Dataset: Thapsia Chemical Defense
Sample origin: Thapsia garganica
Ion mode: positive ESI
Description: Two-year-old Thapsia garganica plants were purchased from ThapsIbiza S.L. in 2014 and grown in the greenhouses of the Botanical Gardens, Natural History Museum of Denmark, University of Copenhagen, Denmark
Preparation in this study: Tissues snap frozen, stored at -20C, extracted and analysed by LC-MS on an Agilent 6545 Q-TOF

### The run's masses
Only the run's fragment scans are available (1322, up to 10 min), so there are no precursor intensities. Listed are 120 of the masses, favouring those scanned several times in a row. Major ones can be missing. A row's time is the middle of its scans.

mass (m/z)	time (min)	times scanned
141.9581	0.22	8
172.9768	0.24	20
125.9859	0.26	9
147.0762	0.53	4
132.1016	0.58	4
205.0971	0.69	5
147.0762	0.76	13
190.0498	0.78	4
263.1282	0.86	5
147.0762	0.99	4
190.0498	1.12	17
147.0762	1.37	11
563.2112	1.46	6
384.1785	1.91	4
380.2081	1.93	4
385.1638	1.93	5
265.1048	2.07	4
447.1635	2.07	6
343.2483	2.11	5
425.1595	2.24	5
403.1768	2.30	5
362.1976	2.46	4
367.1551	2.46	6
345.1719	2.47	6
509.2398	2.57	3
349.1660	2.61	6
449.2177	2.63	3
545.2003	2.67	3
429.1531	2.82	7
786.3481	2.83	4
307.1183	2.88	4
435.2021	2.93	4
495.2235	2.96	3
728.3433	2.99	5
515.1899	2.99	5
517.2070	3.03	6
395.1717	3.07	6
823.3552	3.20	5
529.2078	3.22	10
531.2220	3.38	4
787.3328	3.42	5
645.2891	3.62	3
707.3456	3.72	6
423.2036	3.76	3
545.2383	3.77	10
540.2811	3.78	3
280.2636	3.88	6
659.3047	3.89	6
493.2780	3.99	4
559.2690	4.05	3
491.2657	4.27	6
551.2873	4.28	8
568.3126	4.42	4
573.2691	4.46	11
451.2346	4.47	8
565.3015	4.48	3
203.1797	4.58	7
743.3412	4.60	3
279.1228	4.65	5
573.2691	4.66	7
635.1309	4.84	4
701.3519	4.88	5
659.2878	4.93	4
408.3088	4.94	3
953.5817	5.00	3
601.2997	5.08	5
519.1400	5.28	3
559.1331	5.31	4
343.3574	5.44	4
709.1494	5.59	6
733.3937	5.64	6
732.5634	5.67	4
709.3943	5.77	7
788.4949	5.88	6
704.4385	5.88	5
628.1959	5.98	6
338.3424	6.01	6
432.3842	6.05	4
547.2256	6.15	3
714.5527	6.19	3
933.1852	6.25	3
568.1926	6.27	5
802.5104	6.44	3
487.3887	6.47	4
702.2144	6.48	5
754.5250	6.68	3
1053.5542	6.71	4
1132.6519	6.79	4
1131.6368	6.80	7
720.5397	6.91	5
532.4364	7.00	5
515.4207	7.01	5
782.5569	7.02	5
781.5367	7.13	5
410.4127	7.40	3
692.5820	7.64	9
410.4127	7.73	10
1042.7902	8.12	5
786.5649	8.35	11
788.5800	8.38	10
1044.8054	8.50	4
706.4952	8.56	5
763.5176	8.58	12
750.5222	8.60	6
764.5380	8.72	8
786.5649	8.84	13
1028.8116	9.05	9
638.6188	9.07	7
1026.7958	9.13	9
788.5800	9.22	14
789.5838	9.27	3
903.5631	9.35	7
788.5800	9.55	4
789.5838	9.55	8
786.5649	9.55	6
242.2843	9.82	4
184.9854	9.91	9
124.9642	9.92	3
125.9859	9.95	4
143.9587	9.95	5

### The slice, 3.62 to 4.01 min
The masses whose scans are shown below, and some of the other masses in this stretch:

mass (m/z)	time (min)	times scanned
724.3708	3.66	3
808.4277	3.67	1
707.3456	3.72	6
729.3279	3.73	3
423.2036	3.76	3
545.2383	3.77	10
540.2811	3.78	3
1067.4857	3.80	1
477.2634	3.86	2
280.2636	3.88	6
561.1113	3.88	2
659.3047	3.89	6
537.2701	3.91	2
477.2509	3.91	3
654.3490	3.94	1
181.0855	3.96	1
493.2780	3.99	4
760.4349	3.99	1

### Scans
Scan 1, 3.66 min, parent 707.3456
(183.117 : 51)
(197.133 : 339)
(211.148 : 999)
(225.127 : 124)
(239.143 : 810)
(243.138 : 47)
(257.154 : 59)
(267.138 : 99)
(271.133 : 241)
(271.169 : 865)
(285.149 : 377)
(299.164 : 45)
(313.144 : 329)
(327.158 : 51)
Tentative formulas, best first: C33H55O16+ 0.22. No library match.

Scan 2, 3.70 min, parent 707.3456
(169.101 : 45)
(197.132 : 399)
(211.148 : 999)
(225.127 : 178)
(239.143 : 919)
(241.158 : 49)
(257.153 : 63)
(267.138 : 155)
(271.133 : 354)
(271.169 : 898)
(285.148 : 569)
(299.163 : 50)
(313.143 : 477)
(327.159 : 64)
Tentative formulas, best first: C33H55O16+ 0.21. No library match.

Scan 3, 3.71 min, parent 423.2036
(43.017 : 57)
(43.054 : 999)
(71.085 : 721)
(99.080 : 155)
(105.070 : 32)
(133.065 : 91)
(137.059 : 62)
Tentative composition C22H31O8+. This scan alone may not settle the call. (p = 0.54).
Peak formulas, by exact mass:
- 43.017 C2H3O+
- 43.054 C3H7+
- 71.085 C5H11+
- 99.080 C6H11O+
- 133.065 C9H9O+
- 137.059 C8H9O2+

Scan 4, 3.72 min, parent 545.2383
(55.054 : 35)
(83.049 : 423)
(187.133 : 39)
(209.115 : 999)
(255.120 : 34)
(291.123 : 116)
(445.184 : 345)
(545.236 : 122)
[M+Na]+ of C27H38O10, probably Neohelmanthicin C, CC=C(C)C(=O)OC(c1cc(OC)c2c(c1)OCO2)C(C)OC(=O)C(C)(O)C(C)OC(=O)CCCCC. (p = 0.73). Likely class: Benzodioxoles.
Peak formulas, by exact mass:
- 83.049 C5H7O+ (piece *C(=O)C(C)=CC)
- 209.115 C10H18NaO3+
- 291.123 C16H19O5+ (piece *C(C)C(OC(=O)C(C)=CC)c1cc(OC)c2c(c1)OCO2)
- 545.236 precursor
Structure candidates for C27H38O10 [M+Na]+, most likely first:
- Neohelmanthicin C, CC=C(C)C(=O)OC(c1cc(OC)c2c(c1)OCO2)C(C)OC(=O)C(C)(O)C(C)OC(=O)CCCCC (0.73)
- something else (0.27)

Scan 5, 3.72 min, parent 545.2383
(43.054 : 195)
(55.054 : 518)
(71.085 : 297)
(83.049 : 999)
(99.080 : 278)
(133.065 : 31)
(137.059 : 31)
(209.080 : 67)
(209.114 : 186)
Tentatively Neohelmanthicin C, CC=C(C)C(=O)OC(c1cc(OC)c2c(c1)OCO2)C(C)OC(=O)C(C)(O)C(C)OC(=O)CCCCC (C27H38O10, [M+Na]+). (p = 0.58).
Peak formulas, by exact mass:
- 43.054 C3H7+
- 55.054 C4H7+
- 71.085 C5H11+
- 83.049 C5H7O+
- 99.080 C6H11O+
- 209.080 C11H13O4+
- 209.114 C10H18NaO3+
Structure candidates for C27H38O10 [M+Na]+, most likely first:
- Neohelmanthicin C, CC=C(C)C(=O)OC(c1cc(OC)c2c(c1)OCO2)C(C)OC(=O)C(C)(O)C(C)OC(=O)CCCCC (0.58)
- something else (0.42)

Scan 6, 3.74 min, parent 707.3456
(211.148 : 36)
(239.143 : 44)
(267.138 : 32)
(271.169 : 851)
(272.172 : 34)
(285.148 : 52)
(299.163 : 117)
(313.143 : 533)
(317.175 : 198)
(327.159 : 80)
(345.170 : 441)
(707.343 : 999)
Tentative formulas, best first: C31H56NaO16+ 0.09. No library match.

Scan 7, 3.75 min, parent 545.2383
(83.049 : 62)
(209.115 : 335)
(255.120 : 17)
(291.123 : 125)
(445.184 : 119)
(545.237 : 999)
[M+Na]+ of C27H38O10, probably Neohelmanthicin C, CC=C(C)C(=O)OC(c1cc(OC)c2c(c1)OCO2)C(C)OC(=O)C(C)(O)C(C)OC(=O)CCCCC. (p = 0.73). Likely class: Benzodioxoles.
Peak formulas, by exact mass:
- 83.049 C5H7O+ (piece *C(=O)C(C)=CC)
- 209.115 C10H18NaO3+
- 255.120 C11H20NaO5+
- 291.123 C16H19O5+ (piece *C(C)C(OC(=O)C(C)=CC)c1cc(OC)c2c(c1)OCO2)
- 545.237 precursor
Structure candidates for C27H38O10 [M+Na]+, most likely first:
- Neohelmanthicin C, CC=C(C)C(=O)OC(c1cc(OC)c2c(c1)OCO2)C(C)OC(=O)C(C)(O)C(C)OC(=O)CCCCC (0.73)
- something else (0.27)

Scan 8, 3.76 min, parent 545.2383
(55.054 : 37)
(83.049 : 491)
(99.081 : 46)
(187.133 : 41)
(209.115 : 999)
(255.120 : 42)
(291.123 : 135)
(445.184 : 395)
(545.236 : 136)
[M+Na]+ of C27H38O10, probably Neohelmanthicin C, CC=C(C)C(=O)OC(c1cc(OC)c2c(c1)OCO2)C(C)OC(=O)C(C)(O)C(C)OC(=O)CCCCC. (p = 0.73). Likely class: Benzodioxoles.
Peak formulas, by exact mass:
- 83.049 C5H7O+ (piece *C(=O)C(C)=CC)
- 99.081 C6H11O+ (piece *C(=O)CCCCC)
- 187.133 C10H19O3+ (piece *C(C)(O)C(C)OC(=O)CCCCC)
- 291.123 C16H19O5+ (piece *C(C)C(OC(=O)C(C)=CC)c1cc(OC)c2c(c1)OCO2)
- 545.236 precursor
Structure candidates for C27H38O10 [M+Na]+, most likely first:
- Neohelmanthicin C, CC=C(C)C(=O)OC(c1cc(OC)c2c(c1)OCO2)C(C)OC(=O)C(C)(O)C(C)OC(=O)CCCCC (0.73)
- something else (0.27)

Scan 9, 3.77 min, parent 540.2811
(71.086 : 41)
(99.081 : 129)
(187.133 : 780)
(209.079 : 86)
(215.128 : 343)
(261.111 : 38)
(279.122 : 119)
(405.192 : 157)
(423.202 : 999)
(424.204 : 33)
Comes out with scan 4, and the two masses fit one molecule, C27H38O10, as [M+Na]+ there and [M+NH4]+ here. Tentatively Neohelmanthicin C, CC=C(C)C(=O)OC(c1cc(OC)c2c(c1)OCO2)C(C)OC(=O)C(C)(O)C(C)OC(=O)CCCCC (C27H38O10, [M+NH4]+). (p = 0.60). Likely class: Benzodioxoles.
Peak formulas, by exact mass:
- 71.086 C5H11+
- 99.081 C6H11O+
- 187.133 C10H19O3+
- 209.079 C11H13O4+
- 215.128 C11H19O4+
- 279.122 C15H19O5+
- 423.202 C22H31O8+
Structure candidates for C27H38O10 [M+NH4]+, most likely first:
- Neohelmanthicin C, CC=C(C)C(=O)OC(c1cc(OC)c2c(c1)OCO2)C(C)OC(=O)C(C)(O)C(C)OC(=O)CCCCC (0.60)
- something else (0.40)

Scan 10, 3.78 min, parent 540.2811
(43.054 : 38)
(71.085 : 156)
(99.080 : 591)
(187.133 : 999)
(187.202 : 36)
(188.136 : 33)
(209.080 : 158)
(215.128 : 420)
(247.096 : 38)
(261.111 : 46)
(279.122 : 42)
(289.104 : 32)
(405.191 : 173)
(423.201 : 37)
Elutes with scan 4, and together they fit one molecule, C27H38O10, as [M+Na]+ there and [M+NH4]+ here. The ion is then C27H42NO10+.
Peak formulas, by exact mass:
- 71.085 C5H11+
- 99.080 C6H11O+
- 187.133 C10H19O3+
- 209.080 C11H13O4+
- 215.128 C11H19O4+
- 261.111 C15H17O4+
- 279.122 C15H19O5+
- 405.191 C22H29O7+
Structure candidates for C27H38O10 [M+NH4]+, most likely first:
- Neohelmanthicin C, CC=C(C)C(=O)OC(c1cc(OC)c2c(c1)OCO2)C(C)OC(=O)C(C)(O)C(C)OC(=O)CCCCC (0.48)
- something else (0.52)

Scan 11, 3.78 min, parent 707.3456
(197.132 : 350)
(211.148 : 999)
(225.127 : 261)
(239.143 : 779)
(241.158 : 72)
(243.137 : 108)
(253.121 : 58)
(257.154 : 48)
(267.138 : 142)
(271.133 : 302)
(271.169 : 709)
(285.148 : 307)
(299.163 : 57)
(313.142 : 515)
Tentative formulas, best first: C33H55O16+ 0.22. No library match.

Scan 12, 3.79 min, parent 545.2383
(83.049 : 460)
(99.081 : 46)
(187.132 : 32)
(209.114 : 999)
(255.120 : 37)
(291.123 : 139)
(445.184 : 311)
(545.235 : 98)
[M+Na]+ of C27H38O10, probably Neohelmanthicin C, CC=C(C)C(=O)OC(c1cc(OC)c2c(c1)OCO2)C(C)OC(=O)C(C)(O)C(C)OC(=O)CCCCC. (p = 0.73). Likely class: Benzodioxoles.
Peak formulas, by exact mass:
- 83.049 C5H7O+ (piece *C(=O)C(C)=CC)
- 99.081 C6H11O+ (piece *C(=O)CCCCC)
- 209.114 C10H18NaO3+
- 291.123 C16H19O5+ (piece *C(C)C(OC(=O)C(C)=CC)c1cc(OC)c2c(c1)OCO2)
- 545.235 precursor
Structure candidates for C27H38O10 [M+Na]+, most likely first:
- Neohelmanthicin C, CC=C(C)C(=O)OC(c1cc(OC)c2c(c1)OCO2)C(C)OC(=O)C(C)(O)C(C)OC(=O)CCCCC (0.73)
- something else (0.27)

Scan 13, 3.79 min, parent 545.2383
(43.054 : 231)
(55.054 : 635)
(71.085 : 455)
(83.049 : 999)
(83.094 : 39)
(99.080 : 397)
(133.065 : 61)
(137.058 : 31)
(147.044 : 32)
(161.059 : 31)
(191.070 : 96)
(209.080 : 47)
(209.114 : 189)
Tentatively Neohelmanthicin C, CC=C(C)C(=O)OC(c1cc(OC)c2c(c1)OCO2)C(C)OC(=O)C(C)(O)C(C)OC(=O)CCCCC (C27H38O10, [M+Na]+). (p = 0.58).
Peak formulas, by exact mass:
- 43.054 C3H7+
- 55.054 C4H7+
- 71.085 C5H11+
- 83.049 C5H7O+
- 99.080 C6H11O+
- 133.065 C9H9O+
- 191.070 C11H11O3+
- 209.080 C11H13O4+
- 209.114 C10H18NaO3+
Structure candidates for C27H38O10 [M+Na]+, most likely first:
- Neohelmanthicin C, CC=C(C)C(=O)OC(c1cc(OC)c2c(c1)OCO2)C(C)OC(=O)C(C)(O)C(C)OC(=O)CCCCC (0.58)
- something else (0.42)

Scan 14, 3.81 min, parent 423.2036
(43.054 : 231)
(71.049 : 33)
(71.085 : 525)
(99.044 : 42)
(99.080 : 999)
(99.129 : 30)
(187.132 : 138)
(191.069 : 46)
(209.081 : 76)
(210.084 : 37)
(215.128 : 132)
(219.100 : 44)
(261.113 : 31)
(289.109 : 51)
Tentative composition C22H31O8+. This scan alone may not settle the call. (p = 0.70).
Peak formulas, by exact mass:
- 43.054 C3H7+
- 71.085 C5H11+
- 99.044 C5H7O2+
- 99.080 C6H11O+
- 187.132 C10H19O3+
- 191.069 C11H11O3+
- 209.081 C11H13O4+
- 215.128 C11H19O4+
- 219.100 C13H15O3+

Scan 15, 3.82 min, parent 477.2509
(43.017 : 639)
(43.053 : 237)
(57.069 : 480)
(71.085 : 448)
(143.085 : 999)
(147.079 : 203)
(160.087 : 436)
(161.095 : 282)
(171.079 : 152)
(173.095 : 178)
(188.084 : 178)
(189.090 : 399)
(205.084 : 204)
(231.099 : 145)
Ion C26H37O8+, likely [M+H]+ of C26H36O8; structure open. (p = 0.75).
Peak formulas, by exact mass:
- 43.017 C2H3O+
- 43.053 C3H7+
- 57.069 C4H9+
- 71.085 C5H11+
- 143.085 C11H11+
- 147.079 C10H11O+
- 160.087 C11H12O+•
- 161.095 C11H13O+
- 171.079 C12H11O+
- 173.095 C12H13O+
- 188.084 C12H12O2+•
- 189.090 C12H13O2+
- 205.084 C12H13O3+

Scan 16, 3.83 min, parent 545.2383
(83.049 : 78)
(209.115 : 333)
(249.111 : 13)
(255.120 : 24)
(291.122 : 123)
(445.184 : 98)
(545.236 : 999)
[M+Na]+ of C27H38O10, probably Neohelmanthicin C, CC=C(C)C(=O)OC(c1cc(OC)c2c(c1)OCO2)C(C)OC(=O)C(C)(O)C(C)OC(=O)CCCCC. (p = 0.73). Likely class: Benzodioxoles.
Peak formulas, by exact mass:
- 83.049 C5H7O+ (piece *C(=O)C(C)=CC)
- 209.115 C10H18NaO3+
- 255.120 C11H20NaO5+
- 291.122 C16H19O5+ (piece *C(C)C(OC(=O)C(C)=CC)c1cc(OC)c2c(c1)OCO2)
- 545.236 precursor
Structure candidates for C27H38O10 [M+Na]+, most likely first:
- Neohelmanthicin C, CC=C(C)C(=O)OC(c1cc(OC)c2c(c1)OCO2)C(C)OC(=O)C(C)(O)C(C)OC(=O)CCCCC (0.73)
- something else (0.27)

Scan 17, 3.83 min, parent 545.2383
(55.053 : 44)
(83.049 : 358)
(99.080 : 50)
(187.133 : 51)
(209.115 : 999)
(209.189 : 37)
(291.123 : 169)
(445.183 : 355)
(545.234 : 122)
[M+Na]+ of C27H38O10, probably Neohelmanthicin C, CC=C(C)C(=O)OC(c1cc(OC)c2c(c1)OCO2)C(C)OC(=O)C(C)(O)C(C)OC(=O)CCCCC. (p = 0.73). Likely class: Benzodioxoles.
Peak formulas, by exact mass:
- 55.053 C4H7+
- 83.049 C5H7O+ (piece *C(=O)C(C)=CC)
- 99.080 C6H11O+ (piece *C(=O)CCCCC)
- 187.133 C10H19O3+ (piece *C(C)(O)C(C)OC(=O)CCCCC)
- 209.115 C10H18NaO3+
- 291.123 C16H19O5+ (piece *C(C)C(OC(=O)C(C)=CC)c1cc(OC)c2c(c1)OCO2)
- 545.234 precursor
Structure candidates for C27H38O10 [M+Na]+, most likely first:
- Neohelmanthicin C, CC=C(C)C(=O)OC(c1cc(OC)c2c(c1)OCO2)C(C)OC(=O)C(C)(O)C(C)OC(=O)CCCCC (0.73)
- something else (0.27)

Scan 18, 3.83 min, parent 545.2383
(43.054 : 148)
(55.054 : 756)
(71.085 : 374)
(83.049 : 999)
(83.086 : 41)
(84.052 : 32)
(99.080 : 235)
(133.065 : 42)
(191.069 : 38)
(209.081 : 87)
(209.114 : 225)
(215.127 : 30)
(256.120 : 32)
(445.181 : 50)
Tentatively Neohelmanthicin C, CC=C(C)C(=O)OC(c1cc(OC)c2c(c1)OCO2)C(C)OC(=O)C(C)(O)C(C)OC(=O)CCCCC (C27H38O10, [M+Na]+). (p = 0.58).
Peak formulas, by exact mass:
- 43.054 C3H7+
- 55.054 C4H7+
- 71.085 C5H11+
- 83.049 C5H7O+
- 83.086 C6H11+
- 99.080 C6H11O+
- 133.065 C9H9O+
- 209.081 C11H13O4+
- 209.114 C10H18NaO3+
Structure candidates for C27H38O10 [M+Na]+, most likely first:
- Neohelmanthicin C, CC=C(C)C(=O)OC(c1cc(OC)c2c(c1)OCO2)C(C)OC(=O)C(C)(O)C(C)OC(=O)CCCCC (0.58)
- something else (0.42)

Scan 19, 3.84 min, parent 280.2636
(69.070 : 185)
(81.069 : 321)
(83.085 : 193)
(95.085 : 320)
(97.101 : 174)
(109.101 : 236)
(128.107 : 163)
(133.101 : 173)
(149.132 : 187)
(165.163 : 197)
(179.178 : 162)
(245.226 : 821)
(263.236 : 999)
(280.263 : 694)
Probably FA 18:2 amide, C18H33NO, as [M+H]+. (p = 0.74).
Peak formulas, by exact mass:
- 69.070 C5H9+
- 81.069 C6H9+
- 83.085 C6H11+
- 95.085 C7H11+
- 97.101 C7H13+
- 109.101 C8H13+
- 128.107 C7H14NO+
- 133.101 C10H13+
- 149.132 C11H17+
- 165.163 C12H21+
- 179.178 C13H23+
- 245.226 C18H29+
- 263.236 C18H31O+
- 280.263 precursor

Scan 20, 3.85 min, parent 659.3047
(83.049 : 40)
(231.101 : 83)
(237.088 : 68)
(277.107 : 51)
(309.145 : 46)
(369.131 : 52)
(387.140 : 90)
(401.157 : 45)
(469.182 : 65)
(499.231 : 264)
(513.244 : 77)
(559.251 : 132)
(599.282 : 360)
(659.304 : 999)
Ion C33H48NaO12+, likely [M+Na]+ of C33H48O12; structure open. (p = 0.84). Likely class: Carboxylic acids and derivatives.
Peak formulas, by exact mass:
- 83.049 C5H7O+
- 231.101 C14H15O3+
- 237.088 C14H14NaO2+
- 277.107 C15H17O5+
- 309.145 C18H22NaO3+
- 469.182 C24H30NaO8+
- 513.244 C27H38NaO8+
- 659.304 precursor
Structure candidates for C33H48O12 [M+Na]+, most likely first:
- CC=C(C)C(=O)OC1C(C)=C2C(C1OC(=O)CCCCCC)C(C)(OC(C)=O)CC(OC(=O)CCC)C1(O)C2OC(=O)C1(C)O (in silico) (0.11)
- CC=C(C)C(=O)OC1C(C)=C2C(C1OC(=O)CCCCCCC)C(C)(OC(C)=O)CC(OC(=O)CC)C1(O)C2OC(=O)C1(C)O (0.08)
- CC=C(C)C(=O)OC1C(C)=C2C(C1OC(=O)CCCCC)C(C)(OC(C)=O)CC(OC(=O)CCC)C1(O)C2OC2OCOC21C (0.06)
- something else (0.75)

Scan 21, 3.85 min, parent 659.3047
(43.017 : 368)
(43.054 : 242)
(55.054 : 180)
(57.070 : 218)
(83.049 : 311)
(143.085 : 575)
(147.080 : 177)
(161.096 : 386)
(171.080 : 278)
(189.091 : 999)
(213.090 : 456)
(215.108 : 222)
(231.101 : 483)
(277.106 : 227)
Ion C33H48NaO12+, likely [M+Na]+ of C33H48O12; structure open. This scan alone may not settle the call. (p = 0.80).
Peak formulas, by exact mass:
- 43.017 C2H3O+
- 43.054 C3H7+
- 55.054 C4H7+
- 57.070 C4H9+
- 83.049 C5H7O+
- 143.085 C11H11+
- 147.080 C10H11O+
- 161.096 C11H13O+
- 171.080 C12H11O+
- 189.091 C12H13O2+
- 213.090 C14H13O2+
- 215.108 C14H15O2+
- 231.101 C14H15O3+
- 277.106 C15H17O5+
Structure candidates for C33H48O12 [M+Na]+, most likely first:
- CC=C(C)C(=O)OC1C(C)=C2C(C1OC(=O)CCCCCC)C(C)(OC(C)=O)CC(OC(=O)CCC)C1(O)C2OC(=O)C1(C)O (in silico) (0.08)
- CC=C(C)C(=O)OC1C(C)=C2C(C1OC(=O)CCCCCCC)C(C)(OC(C)=O)CC(OC(=O)CC)C1(O)C2OC(=O)C1(C)O (0.06)
- CC=C(C)C(=O)OC1C(C)=C2C(C1OC(=O)CCCCC)C(C)(OC(C)=O)CC(OC(=O)CCC)C1(O)C2OC2OCOC21C (0.04)
- something else (0.82)

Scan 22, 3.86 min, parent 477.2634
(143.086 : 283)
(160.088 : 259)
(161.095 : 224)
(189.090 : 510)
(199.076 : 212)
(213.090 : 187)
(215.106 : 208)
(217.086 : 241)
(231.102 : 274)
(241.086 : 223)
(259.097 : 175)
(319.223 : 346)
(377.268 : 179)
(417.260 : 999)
Tentative formulas, best first: C30H37O5+ 0.71; C23H42O8P+ 0.18. Assuming C30H37O5+: fragments: 319.223 C20H31O3+, 259.097 C15H15O4+, 241.086 C15H13O3+, 231.102 C14H15O3+, 217.086 C13H13O3+, 215.106 C14H15O2+, 213.090 C14H13O2+, 199.076 C13H11O2+, 189.090 C12H13O2+, 161.095 C11H13O+, 143.086 C11H11+. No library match.

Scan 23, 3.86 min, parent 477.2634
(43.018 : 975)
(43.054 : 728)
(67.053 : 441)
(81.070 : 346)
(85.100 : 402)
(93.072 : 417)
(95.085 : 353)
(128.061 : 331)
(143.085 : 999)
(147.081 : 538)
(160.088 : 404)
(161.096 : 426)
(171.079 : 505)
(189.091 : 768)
Tentative formulas, best first: C30H37O5+ 0.60. Assuming C30H37O5+: peaks explained: 189.091 C12H13O2+, 171.079 C12H11O+, 161.096 C11H13O+, 147.081 C10H11O+, 143.085 C11H11+, 95.085 C7H11+, 85.100 C6H13+, 81.070 C6H9+, 67.053 C5H7+, 43.054 C3H7+, 43.018 C2H3O+. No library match.

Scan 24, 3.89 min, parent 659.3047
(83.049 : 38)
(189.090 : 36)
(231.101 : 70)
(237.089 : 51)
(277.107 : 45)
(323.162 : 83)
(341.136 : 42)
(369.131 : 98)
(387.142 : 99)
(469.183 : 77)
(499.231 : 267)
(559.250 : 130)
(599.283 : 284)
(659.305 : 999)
Ion C33H48NaO12+, likely [M+Na]+ of C33H48O12; structure open. (p = 0.86). Likely class: Carboxylic acids and derivatives.
Peak formulas, by exact mass:
- 83.049 C5H7O+
- 189.090 C12H13O2+
- 231.101 C14H15O3+
- 277.107 C15H17O5+
- 469.183 C24H30NaO8+
- 659.305 precursor
Structure candidates for C33H48O12 [M+Na]+, most likely first:
- CC=C(C)C(=O)OC1C(C)=C2C(C1OC(=O)CCCCCC)C(C)(OC(C)=O)CC(OC(=O)CCC)C1(O)C2OC(=O)C1(C)O (in silico) (0.11)
- CC=C(C)C(=O)OC1C(C)=C2C(C1OC(=O)CCCCCCC)C(C)(OC(C)=O)CC(OC(=O)CC)C1(O)C2OC(=O)C1(C)O (0.08)
- CC=C(C)C(=O)OC1C(C)=C2C(C1OC(=O)CCCCC)C(C)(OC(C)=O)CC(OC(=O)CCC)C1(O)C2OC2OCOC21C (0.06)
- something else (0.75)

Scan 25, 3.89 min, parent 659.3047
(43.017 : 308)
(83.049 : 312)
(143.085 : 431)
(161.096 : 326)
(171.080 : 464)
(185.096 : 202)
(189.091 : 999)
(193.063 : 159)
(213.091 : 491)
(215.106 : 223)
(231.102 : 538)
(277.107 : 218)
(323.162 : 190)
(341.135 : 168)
Ion C33H48NaO12+, likely [M+Na]+ of C33H48O12; structure open. This scan alone may not settle the call. (p = 0.80).
Peak formulas, by exact mass:
- 43.017 C2H3O+
- 83.049 C5H7O+
- 143.085 C11H11+
- 161.096 C11H13O+
- 171.080 C12H11O+
- 185.096 C13H13O+
- 189.091 C12H13O2+
- 213.091 C14H13O2+
- 215.106 C14H15O2+
- 231.102 C14H15O3+
- 277.107 C15H17O5+
- 341.135 C18H22NaO5+
Structure candidates for C33H48O12 [M+Na]+, most likely first:
- CC=C(C)C(=O)OC1C(C)=C2C(C1OC(=O)CCCCCC)C(C)(OC(C)=O)CC(OC(=O)CCC)C1(O)C2OC(=O)C1(C)O (in silico) (0.08)
- CC=C(C)C(=O)OC1C(C)=C2C(C1OC(=O)CCCCCCC)C(C)(OC(C)=O)CC(OC(=O)CC)C1(O)C2OC(=O)C1(C)O (0.06)
- CC=C(C)C(=O)OC1C(C)=C2C(C1OC(=O)CCCCC)C(C)(OC(C)=O)CC(OC(=O)CCC)C1(O)C2OC2OCOC21C (0.04)
- something else (0.82)

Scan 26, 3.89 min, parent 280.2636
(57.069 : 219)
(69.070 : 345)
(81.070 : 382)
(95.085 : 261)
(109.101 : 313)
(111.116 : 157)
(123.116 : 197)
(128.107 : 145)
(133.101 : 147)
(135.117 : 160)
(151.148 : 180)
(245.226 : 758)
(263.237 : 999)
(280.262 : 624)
Probably FA 18:2 amide, C18H33NO, as [M+H]+. (p = 0.79).
Peak formulas, by exact mass:
- 57.069 C4H9+
- 69.070 C5H9+
- 81.070 C6H9+
- 95.085 C7H11+
- 109.101 C8H13+
- 111.116 C8H15+
- 123.116 C9H15+
- 128.107 C7H14NO+
- 133.101 C10H13+
- 135.117 C10H15+
- 151.148 C11H19+
- 245.226 C18H29+
- 263.237 C18H31O+
- 280.262 precursor

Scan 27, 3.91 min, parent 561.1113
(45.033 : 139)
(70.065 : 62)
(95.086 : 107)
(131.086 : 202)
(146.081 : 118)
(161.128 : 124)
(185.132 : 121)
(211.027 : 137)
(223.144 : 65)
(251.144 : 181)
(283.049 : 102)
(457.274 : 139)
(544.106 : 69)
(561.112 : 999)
By mass alone: 146.081 C6H12NO3+, 131.086 C10H11+, 95.086 C7H11+, 70.065 C4H8N+, 45.033 C2H5O+. Possible markers: 70.065 (proline immonium). Formula: undetermined. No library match.

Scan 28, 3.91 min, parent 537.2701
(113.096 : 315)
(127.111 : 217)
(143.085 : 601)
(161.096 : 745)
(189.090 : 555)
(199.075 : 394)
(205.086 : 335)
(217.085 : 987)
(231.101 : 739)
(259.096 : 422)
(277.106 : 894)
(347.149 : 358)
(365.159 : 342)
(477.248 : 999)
Ion C28H41O10+, likely [M+H]+ of C28H40O10; structure open. (p = 0.86).
Peak formulas, by exact mass:
- 113.096 C7H13O+
- 127.111 C8H15O+
- 143.085 C11H11+
- 161.096 C11H13O+
- 189.090 C12H13O2+
- 199.075 C13H11O2+
- 205.086 C12H13O3+
- 217.085 C13H13O3+
- 231.101 C14H15O3+
- 259.096 C15H15O4+
- 277.106 C15H17O5+
- 347.149 C19H23O6+
- 365.159 C19H25O7+
- 477.248 C26H37O8+

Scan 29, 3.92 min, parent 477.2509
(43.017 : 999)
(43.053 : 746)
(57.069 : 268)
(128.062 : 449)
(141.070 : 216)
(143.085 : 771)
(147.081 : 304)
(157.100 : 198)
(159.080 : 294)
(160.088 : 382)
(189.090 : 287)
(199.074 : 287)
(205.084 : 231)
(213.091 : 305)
Tentative composition C26H37O8+. Possibly formed in the source. (p = 0.78).
Peak formulas, by exact mass:
- 43.017 C2H3O+
- 43.053 C3H7+
- 57.069 C4H9+
- 128.062 C10H8+•
- 141.070 C11H9+
- 143.085 C11H11+
- 147.081 C10H11O+
- 157.100 C12H13+
- 159.080 C11H11O+
- 160.088 C11H12O+•
- 189.090 C12H13O2+
- 199.074 C13H11O2+
- 205.084 C12H13O3+
- 213.091 C14H13O2+

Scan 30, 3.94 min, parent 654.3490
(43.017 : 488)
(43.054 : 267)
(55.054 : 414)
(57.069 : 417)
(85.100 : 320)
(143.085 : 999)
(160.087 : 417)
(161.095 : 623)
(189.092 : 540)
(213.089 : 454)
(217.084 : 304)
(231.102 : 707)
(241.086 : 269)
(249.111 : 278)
Comes out with scan 20, and together they fit one molecule, C33H48O12, as [M+Na]+ there and [M+NH4]+ here. [M+NH4]+ of C33H48O12; a weak lead is C=C(C)C(=O)OC1C(C)=C2C(C1OC(=O)CCCCCCC)C(C)(OC(C)=O)CC(OC(=O)CCC)C1(O)C2OC(=O)C1(C)O or something close to it. (p = 0.50).
Peak formulas, by exact mass:
- 43.017 C2H3O+
- 43.054 C3H7+
- 55.054 C4H7+
- 57.069 C4H9+
- 85.100 C6H13+
- 143.085 C11H11+
- 160.087 C11H12O+•
- 161.095 C11H13O+
- 189.092 C12H13O2+
- 213.089 C14H13O2+
- 217.084 C13H13O3+
- 231.102 C14H15O3+
- 241.086 C15H13O3+
- 249.111 C14H17O4+

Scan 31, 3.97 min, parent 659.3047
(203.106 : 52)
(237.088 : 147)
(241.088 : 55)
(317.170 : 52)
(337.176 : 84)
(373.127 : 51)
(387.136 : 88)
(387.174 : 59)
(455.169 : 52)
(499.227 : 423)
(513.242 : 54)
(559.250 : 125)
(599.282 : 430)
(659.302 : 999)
Comes out with scan 30, and together they fit one molecule, C33H48O12, as [M+NH4]+ there and [M+Na]+ here. That would make the ion C33H48NaO12+.
Peak formulas, by exact mass:
- 203.106 C13H15O2+
- 237.088 C14H14NaO2+
- 317.170 C17H26NaO4+
- 337.176 C20H26NaO3+
- 387.174 C20H28NaO6+
- 455.169 C23H28NaO8+
- 499.227 C26H36NaO8+
- 513.242 C27H38NaO8+
- 659.302 precursor
Structure candidates for C33H48O12 [M+Na]+, most likely first:
- CC=C(C)C(=O)OC1C(C)=C2C(C1OC(=O)CCCCCC)C(C)(OC(C)=O)CC(OC(=O)CCC)C1(O)C2OC(=O)C1(C)O (in silico) (0.08)
- CC=C(C)C(=O)OC1C(C)=C2C(C1OC(=O)CCCCCCC)C(C)(OC(C)=O)CC(OC(=O)CC)C1(O)C2OC(=O)C1(C)O (0.06)
- CC=C(C)C(=O)OC1C(C)=C2C(C1OC(=O)CCCCC)C(C)(OC(C)=O)CC(OC(=O)CCC)C1(O)C2OC2OCOC21C (0.04)
- something else (0.82)

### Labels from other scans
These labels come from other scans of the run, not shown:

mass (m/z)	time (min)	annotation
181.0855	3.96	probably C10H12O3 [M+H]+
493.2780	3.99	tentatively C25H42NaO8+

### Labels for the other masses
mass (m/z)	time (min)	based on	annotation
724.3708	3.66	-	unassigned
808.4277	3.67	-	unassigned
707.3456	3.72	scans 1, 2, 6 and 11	unassigned
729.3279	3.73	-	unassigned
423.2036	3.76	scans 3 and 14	tentatively C22H31O8+
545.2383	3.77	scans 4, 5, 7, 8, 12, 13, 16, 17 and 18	likely Neohelmanthicin C, C27H38O10 [M+Na]+
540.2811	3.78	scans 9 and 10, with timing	probably [M+NH4]+ of the molecule that gives 545.2383 (likely Neohelmanthicin C)
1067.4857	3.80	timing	probably [2M+Na]+ of the molecule that gives 545.2383 (likely Neohelmanthicin C)
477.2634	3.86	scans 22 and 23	unassigned
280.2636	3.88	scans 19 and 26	likely FA 18:2 amide, C18H33NO [M+H]+
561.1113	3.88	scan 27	unassigned
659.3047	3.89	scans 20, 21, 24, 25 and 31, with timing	probably [M+Na]+ of the molecule that gives 654.3490 (C33H48O12)
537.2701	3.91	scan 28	probably C28H40O10 [M+H]+
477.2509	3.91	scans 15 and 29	probably C26H36O8 [M+H]+
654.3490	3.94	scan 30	tentatively C=C(C)C(=O)OC1C(C)=C2C(C1OC(=O)CCCCCCC)C(C)(OC(C)=O)CC(OC(=O)CCC)C1(O)C2OC(=O)C1(C)O or an isomer, C33H48O12 [M+NH4]+
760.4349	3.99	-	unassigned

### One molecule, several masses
- At 3.77 min, 3 masses probably come from one molecule, likely Neohelmanthicin C (C27H38O10): 545.2383 [M+Na]+, 540.2811 [M+NH4]+ and 1067.4857 [2M+Na]+.
- At 3.94 min, 2 masses probably come from one molecule, tentatively C=C(C)C(=O)OC1C(C)=C2C(C1OC(=O)CCCCCCC)C(C)(OC(C)=O)CC(OC(=O)CCC)C1(O)C2OC(=O)C1(C)O or an isomer (C33H48O12): 654.3490 [M+NH4]+ and 659.3047 [M+Na]+.